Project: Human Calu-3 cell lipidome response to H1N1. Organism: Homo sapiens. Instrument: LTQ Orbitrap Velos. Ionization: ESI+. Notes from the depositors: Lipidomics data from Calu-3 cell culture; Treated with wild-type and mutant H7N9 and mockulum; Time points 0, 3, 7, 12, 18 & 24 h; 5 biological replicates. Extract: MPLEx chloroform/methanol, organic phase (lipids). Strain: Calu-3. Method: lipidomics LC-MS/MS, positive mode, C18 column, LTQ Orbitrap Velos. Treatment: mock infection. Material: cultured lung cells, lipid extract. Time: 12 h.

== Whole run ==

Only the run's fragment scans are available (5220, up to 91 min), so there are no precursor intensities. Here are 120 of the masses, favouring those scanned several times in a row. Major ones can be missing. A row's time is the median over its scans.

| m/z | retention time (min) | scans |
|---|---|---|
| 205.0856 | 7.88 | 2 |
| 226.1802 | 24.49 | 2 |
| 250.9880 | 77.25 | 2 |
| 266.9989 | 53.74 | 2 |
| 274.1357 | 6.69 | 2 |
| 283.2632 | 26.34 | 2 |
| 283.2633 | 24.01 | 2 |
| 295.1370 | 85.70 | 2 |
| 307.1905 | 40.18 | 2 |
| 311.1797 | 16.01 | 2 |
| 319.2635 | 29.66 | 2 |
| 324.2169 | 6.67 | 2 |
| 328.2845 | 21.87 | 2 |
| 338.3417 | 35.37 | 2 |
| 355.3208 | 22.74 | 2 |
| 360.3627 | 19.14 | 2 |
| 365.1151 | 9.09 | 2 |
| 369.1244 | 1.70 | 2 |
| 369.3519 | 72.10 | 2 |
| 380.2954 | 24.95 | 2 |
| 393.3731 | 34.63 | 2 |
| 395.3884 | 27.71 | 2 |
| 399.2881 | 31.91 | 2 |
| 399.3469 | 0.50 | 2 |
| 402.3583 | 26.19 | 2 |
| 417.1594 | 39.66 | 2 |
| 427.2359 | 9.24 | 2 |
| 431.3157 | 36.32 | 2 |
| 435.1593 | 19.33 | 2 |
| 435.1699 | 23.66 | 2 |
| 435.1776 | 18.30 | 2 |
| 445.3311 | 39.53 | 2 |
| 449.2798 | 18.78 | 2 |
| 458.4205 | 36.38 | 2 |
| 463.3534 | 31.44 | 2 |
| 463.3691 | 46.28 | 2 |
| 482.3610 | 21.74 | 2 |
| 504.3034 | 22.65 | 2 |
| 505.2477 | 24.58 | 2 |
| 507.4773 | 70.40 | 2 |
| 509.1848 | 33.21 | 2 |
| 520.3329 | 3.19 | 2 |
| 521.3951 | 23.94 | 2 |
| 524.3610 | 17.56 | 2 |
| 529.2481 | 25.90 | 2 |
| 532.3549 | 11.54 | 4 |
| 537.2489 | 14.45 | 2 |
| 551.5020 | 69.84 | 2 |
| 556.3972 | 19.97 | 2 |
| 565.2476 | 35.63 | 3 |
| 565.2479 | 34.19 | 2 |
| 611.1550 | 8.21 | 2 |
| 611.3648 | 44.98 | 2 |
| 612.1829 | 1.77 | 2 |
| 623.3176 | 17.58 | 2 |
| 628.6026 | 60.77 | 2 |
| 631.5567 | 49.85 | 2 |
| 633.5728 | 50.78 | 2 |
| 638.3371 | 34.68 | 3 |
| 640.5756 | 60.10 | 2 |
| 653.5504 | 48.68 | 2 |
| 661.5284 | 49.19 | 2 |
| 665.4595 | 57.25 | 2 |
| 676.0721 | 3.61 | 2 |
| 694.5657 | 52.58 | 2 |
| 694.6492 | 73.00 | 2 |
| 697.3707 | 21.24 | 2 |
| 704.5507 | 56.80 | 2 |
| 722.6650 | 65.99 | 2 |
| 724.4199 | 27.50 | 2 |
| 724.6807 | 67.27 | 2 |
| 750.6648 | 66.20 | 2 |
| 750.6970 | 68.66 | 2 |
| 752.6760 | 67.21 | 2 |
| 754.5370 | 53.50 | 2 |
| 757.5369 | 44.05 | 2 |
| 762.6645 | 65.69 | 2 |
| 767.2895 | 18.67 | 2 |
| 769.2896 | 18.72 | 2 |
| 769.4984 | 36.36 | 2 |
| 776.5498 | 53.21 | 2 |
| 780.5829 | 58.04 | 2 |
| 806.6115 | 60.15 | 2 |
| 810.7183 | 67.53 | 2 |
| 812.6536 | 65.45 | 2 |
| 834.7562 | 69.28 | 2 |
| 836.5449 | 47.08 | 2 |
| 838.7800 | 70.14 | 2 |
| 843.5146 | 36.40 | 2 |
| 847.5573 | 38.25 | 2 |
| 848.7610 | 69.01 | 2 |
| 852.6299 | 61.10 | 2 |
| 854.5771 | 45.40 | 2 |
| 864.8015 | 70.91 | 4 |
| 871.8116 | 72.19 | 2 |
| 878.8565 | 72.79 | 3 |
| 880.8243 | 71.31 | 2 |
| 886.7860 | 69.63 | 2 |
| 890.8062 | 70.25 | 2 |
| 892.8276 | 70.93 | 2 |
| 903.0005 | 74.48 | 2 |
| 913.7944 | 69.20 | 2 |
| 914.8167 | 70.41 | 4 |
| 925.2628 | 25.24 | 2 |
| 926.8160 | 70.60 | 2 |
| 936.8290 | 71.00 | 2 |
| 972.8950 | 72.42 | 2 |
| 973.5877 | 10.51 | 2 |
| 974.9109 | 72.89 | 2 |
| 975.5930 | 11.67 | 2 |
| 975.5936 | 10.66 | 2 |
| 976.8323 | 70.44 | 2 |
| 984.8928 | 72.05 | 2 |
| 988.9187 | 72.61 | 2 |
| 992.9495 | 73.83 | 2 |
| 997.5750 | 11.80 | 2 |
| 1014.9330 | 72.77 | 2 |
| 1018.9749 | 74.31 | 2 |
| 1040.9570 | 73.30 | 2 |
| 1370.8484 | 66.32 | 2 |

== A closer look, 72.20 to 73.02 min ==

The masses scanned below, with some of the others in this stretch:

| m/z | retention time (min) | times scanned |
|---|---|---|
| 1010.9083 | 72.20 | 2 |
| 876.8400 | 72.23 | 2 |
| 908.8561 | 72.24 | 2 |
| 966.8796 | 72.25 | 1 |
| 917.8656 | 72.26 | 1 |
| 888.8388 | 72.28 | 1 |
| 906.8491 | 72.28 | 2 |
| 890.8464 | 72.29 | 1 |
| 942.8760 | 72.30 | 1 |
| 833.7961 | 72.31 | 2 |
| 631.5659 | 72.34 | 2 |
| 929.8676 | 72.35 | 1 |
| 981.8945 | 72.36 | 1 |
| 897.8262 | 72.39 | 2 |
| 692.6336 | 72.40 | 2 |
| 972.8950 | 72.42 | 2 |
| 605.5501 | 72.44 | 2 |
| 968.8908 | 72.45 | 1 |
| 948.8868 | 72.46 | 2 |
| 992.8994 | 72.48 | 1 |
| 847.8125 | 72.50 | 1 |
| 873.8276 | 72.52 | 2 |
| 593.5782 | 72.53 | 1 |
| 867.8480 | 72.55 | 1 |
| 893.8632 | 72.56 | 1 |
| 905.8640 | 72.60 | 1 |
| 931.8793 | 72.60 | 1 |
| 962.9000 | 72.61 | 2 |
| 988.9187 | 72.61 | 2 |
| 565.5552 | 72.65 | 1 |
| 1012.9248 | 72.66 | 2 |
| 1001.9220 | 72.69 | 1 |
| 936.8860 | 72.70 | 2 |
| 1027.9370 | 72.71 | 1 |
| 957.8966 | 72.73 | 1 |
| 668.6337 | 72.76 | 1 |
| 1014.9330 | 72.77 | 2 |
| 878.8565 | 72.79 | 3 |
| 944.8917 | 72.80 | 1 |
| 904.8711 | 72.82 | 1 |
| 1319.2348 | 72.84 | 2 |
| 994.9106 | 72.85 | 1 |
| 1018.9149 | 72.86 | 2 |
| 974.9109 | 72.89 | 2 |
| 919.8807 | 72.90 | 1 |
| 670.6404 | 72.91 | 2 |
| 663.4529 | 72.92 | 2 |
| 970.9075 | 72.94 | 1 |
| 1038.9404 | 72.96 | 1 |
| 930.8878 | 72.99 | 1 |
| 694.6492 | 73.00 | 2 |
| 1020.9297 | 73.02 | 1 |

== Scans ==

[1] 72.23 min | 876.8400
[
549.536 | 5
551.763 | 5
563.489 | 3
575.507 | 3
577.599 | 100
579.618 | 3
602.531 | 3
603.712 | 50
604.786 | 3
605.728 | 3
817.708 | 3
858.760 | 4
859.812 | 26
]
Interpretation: Ion formula probably C56H110NO5+. A better scan would help confirm this.

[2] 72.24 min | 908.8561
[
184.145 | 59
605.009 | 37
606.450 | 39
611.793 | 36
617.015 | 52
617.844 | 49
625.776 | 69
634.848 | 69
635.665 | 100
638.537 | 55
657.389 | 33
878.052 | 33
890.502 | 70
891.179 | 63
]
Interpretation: Ion formula probably C57H112NO6+. The selected precursor is its M+2 isotope peak.

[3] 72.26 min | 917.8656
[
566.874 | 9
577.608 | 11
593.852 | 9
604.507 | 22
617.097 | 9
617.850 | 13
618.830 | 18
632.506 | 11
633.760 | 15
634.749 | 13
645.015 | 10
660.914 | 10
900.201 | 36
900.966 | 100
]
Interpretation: Ion formula probably C58H113N2O5+. This ion alone may not settle the call.

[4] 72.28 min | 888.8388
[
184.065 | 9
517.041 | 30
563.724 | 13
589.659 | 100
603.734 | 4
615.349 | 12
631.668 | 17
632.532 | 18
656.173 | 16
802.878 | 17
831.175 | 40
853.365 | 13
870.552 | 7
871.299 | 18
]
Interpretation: Ion formula C57H110NO5+; adduct and structure open. This ion alone may not settle the call.

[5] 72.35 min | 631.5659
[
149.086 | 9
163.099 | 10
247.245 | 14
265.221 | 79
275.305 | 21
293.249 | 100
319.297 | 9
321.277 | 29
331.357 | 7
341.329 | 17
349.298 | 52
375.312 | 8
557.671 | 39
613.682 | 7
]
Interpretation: Ion formula C41H75O4+; adduct and structure open. A better scan would help confirm this.

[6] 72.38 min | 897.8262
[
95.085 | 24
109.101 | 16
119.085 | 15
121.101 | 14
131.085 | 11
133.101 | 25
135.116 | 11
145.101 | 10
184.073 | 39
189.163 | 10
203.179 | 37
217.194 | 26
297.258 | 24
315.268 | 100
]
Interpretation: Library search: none. Formula: undetermined. Small ions: 145.101 C11H13+, 135.116 C10H15+, 133.101 C10H13+, 131.085 C10H11+, 121.101 C9H13+, 119.085 C9H11+, 109.101 C8H13+, 95.085 C7H11+.

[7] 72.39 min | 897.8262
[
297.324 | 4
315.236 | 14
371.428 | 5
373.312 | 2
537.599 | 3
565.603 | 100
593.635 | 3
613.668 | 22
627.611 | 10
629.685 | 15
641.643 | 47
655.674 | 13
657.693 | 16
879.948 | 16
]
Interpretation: Ion formula C59H109O5+; adduct and structure open. A better scan would help confirm this.

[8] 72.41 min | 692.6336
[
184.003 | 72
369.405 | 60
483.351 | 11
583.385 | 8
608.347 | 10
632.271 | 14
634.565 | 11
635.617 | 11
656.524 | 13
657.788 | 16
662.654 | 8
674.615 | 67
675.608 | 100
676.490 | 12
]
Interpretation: Tentatively the lipid CE 20:3 (C47H78O2, [M+NH4]+).

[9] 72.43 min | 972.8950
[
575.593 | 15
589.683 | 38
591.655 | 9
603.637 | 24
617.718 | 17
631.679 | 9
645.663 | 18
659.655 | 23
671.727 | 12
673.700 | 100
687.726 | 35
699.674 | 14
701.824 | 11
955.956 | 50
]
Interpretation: Ion formula probably C62H118NO6+.

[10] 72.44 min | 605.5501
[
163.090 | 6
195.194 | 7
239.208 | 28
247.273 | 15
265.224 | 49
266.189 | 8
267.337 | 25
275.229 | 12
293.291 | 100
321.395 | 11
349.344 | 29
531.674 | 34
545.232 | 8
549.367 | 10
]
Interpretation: Ion formula C39H73O4+; adduct and structure open. A better scan would help confirm this.

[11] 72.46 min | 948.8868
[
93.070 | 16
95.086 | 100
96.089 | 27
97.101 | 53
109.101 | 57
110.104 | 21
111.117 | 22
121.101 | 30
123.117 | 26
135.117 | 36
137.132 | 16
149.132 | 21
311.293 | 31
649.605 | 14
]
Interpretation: Ion formula probably C60H116NO6+.

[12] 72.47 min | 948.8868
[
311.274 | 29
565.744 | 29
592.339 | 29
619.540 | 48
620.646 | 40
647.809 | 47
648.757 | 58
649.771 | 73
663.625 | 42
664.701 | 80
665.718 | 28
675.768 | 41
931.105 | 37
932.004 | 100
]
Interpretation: Ion formula probably C60H116NO6+. The selected precursor is its M+2 isotope peak.

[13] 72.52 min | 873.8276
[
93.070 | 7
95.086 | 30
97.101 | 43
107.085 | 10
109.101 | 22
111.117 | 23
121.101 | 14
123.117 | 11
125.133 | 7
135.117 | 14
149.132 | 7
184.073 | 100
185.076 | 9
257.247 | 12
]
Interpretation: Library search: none. Formula: undetermined. Small ions: 149.132 C11H17+, 135.117 C10H15+, 125.133 C9H17+, 123.117 C9H15+, 121.101 C9H13+, 111.117 C8H15+, 109.101 C8H13+, 107.085 C8H11+, 97.101 C7H13+, 95.086 C7H11+, 93.070 C7H9+.

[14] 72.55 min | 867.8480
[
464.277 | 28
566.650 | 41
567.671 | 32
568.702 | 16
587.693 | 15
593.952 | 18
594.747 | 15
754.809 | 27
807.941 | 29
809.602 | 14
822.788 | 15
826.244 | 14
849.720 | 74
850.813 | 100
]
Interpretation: Ion formula probably C54H111N2O5+. This ion alone may not settle the call.

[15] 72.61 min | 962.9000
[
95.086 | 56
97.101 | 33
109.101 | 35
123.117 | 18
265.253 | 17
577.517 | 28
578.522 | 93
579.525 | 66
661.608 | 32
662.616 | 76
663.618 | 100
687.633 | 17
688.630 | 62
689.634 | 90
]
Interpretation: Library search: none. Formula: undetermined. Small ions: 123.117 C9H15+, 109.101 C8H13+, 97.101 C7H13+, 95.086 C7H11+.

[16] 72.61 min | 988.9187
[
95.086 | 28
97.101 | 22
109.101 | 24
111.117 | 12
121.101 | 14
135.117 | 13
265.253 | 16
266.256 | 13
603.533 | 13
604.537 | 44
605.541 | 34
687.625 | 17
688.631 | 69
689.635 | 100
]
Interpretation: Ion formula C63H120NO6+; adduct and structure open. The selected precursor is its M+2 isotope peak.

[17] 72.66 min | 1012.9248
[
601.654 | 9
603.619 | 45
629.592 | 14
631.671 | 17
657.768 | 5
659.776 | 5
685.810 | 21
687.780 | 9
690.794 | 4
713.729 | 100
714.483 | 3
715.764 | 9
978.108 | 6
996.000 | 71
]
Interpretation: Ion formula probably C65H122NO6+.

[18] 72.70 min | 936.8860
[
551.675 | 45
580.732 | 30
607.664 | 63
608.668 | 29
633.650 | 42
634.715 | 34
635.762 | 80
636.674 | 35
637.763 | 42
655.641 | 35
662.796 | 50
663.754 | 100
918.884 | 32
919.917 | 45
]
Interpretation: Ion formula probably C59H116NO6+. The selected precursor is its M+2 isotope peak.

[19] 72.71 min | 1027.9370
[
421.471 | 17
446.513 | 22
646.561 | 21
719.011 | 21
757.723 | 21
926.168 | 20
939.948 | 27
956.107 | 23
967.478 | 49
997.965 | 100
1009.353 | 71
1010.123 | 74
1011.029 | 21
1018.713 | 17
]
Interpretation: Ion formula probably C65H123N2O6+. This ion alone may not settle the call.

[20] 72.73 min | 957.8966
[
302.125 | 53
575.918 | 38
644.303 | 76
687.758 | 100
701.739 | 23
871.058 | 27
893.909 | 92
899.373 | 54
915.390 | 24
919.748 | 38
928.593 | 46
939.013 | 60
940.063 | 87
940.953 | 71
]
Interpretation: Ion formula probably C61H117N2O5+. This ion alone may not settle the call.

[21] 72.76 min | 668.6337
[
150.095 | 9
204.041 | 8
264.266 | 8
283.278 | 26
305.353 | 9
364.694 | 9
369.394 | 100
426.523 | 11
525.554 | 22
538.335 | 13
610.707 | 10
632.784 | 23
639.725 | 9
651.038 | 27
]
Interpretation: Ion formula probably C45H82NO2+. A better scan would help confirm this.

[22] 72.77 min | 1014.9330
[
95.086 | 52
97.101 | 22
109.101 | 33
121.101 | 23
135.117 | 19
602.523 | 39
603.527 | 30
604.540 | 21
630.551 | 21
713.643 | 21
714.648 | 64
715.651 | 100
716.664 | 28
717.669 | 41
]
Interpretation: Ion formula probably C65H122NO6+. The selected precursor is its M+2 isotope peak.

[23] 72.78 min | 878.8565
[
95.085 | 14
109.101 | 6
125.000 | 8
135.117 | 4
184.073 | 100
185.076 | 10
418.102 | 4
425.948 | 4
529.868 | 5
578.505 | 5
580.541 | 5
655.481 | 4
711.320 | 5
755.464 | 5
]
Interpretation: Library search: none. Formula: undetermined. Small ions: 109.101 C8H13+, 95.085 C7H11+.

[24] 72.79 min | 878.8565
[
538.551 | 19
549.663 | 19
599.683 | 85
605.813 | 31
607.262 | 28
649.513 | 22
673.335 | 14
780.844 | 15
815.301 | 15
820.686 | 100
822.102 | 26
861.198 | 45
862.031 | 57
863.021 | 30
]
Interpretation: Ion formula probably C56H112NO5+. A better scan would help confirm this.

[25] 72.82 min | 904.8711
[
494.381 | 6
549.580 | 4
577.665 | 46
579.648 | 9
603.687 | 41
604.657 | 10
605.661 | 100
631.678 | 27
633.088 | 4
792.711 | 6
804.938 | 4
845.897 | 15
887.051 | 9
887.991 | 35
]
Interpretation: Ion formula probably C58H114NO5+.
Assigned peaks: 605.661 C42H85O+; 577.665 C41H85+

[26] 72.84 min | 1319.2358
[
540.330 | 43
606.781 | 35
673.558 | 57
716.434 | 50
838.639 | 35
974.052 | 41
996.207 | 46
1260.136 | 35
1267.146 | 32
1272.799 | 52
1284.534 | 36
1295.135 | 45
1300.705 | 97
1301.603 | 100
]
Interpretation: Ion formula probably C90H160NO4+. This ion alone may not settle the call.

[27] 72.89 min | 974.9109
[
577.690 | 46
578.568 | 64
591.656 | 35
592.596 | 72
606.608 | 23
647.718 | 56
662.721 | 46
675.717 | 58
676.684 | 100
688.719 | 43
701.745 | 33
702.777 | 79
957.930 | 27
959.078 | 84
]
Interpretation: Ion formula probably C62H120NO6+.

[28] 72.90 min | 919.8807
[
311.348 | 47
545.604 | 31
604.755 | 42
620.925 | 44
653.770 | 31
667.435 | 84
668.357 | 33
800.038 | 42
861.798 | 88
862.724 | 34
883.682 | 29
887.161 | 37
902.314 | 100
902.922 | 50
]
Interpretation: Ion formula probably C58H115N2O5+. This ion alone may not settle the call.

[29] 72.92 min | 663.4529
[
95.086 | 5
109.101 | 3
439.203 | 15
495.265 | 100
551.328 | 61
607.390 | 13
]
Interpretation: [M+H]+ of C42H63O4P, probably Tris(2,4-di-tert-butylphenyl)phosphate, CC(C)(C)c1ccc(OP(=O)(Oc2ccc(C(C)(C)C)cc2C(C)(C)C)Oc2ccc(C(C)(C)C)cc2C(C)(C)C)c(C(C)(C)C)c1. Likely class: Organic phosphoric acids and derivatives.
Assigned peaks: 607.390 C38H56O4P+ (C4H8 lost); 551.328 C34H48O4P+; 495.265 C30H40O4P+; 439.203 C26H32O4P+; 95.086 C7H11+
Possible structures for C42H63O4P [M+H]+ (probability): 0.80 Tris(2,4-di-tert-butylphenyl)phosphate, CC(C)(C)c1ccc(OP(=O)(Oc2ccc(C(C)(C)C)cc2C(C)(C)C)Oc2ccc(C(C)(C)C)cc2C(C)(C)C)c(C(C)(C)C)c1; 0.04 tris(3,5-ditert-butylphenyl) phosphate, CC(C)(C)c1cc(OP(=O)(Oc2cc(C(C)(C)C)cc(C(C)(C)C)c2)Oc2cc(C(C)(C)C)cc(C(C)(C)C)c2)cc(C(C)(C)C)c1; 0.16 something else

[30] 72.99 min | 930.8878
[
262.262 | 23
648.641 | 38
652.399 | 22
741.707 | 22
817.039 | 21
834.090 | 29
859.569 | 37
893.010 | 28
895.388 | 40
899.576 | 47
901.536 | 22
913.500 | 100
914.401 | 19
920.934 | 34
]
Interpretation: Ion formula probably C60H116NO5+. A better scan would help confirm this.

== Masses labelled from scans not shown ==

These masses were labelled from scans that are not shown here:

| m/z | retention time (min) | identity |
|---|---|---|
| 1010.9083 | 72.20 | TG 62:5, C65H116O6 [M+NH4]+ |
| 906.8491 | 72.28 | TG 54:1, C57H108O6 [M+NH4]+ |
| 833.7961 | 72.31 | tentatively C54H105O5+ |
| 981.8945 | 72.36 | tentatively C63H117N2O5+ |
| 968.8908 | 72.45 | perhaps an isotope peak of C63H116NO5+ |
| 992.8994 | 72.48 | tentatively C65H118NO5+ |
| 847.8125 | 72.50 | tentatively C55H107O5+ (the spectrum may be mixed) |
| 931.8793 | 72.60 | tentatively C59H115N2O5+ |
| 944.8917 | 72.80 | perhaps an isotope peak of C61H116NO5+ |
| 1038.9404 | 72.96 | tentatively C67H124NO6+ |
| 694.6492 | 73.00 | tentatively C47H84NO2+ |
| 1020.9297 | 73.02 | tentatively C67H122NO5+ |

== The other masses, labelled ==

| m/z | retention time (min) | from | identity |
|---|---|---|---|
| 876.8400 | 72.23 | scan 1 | tentatively C56H110NO5+ |
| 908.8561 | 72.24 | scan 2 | perhaps an isotope peak of C57H112NO6+ |
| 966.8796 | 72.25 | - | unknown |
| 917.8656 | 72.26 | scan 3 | tentatively C58H113N2O5+ |
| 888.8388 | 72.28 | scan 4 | probably C57H110NO5+ |
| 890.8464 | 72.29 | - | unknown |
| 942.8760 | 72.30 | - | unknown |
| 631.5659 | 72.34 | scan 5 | probably C41H75O4+ |
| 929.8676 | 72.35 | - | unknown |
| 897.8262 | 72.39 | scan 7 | probably C59H109O5+ |
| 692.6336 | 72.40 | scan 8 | tentatively CE 20:3, C47H78O2 [M+NH4]+ |
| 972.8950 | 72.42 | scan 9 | tentatively C62H118NO6+ |
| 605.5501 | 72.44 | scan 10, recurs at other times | probably C39H73O4+ (perhaps background, or a peak's tail) |
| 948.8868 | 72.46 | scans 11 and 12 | perhaps an isotope peak of C60H116NO6+ |
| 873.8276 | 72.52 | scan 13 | unknown |
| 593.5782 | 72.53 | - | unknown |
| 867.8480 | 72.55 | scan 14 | tentatively C54H111N2O5+ |
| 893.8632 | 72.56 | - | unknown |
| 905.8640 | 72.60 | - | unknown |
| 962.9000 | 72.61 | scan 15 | unknown |
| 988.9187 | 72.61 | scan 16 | perhaps an isotope peak of C63H120NO6+ |
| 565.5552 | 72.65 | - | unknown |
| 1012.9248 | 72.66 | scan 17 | tentatively C65H122NO6+ |
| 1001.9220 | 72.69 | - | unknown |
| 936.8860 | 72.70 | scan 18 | perhaps an isotope peak of C59H116NO6+ |
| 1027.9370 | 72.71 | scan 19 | tentatively C65H123N2O6+ |
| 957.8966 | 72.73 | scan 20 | tentatively C61H117N2O5+ |
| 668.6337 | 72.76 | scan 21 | tentatively C45H82NO2+ |
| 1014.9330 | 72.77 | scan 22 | perhaps an isotope peak of C65H122NO6+ |
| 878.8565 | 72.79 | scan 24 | tentatively C56H112NO5+ |
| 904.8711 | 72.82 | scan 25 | tentatively C58H114NO5+ |
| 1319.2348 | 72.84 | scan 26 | tentatively C90H160NO4+ |
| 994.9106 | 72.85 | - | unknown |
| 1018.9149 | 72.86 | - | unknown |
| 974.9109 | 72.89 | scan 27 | tentatively C62H120NO6+ |
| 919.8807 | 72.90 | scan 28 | tentatively C58H115N2O5+ |
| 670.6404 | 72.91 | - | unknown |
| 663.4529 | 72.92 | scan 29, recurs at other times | likely Tris(2,4-di-tert-butylphenyl)phosphate, C42H63O4P [M+H]+, usually a lab contaminant (perhaps background, or a peak's tail) |
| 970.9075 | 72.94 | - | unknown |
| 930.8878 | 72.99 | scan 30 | tentatively C60H116NO5+ |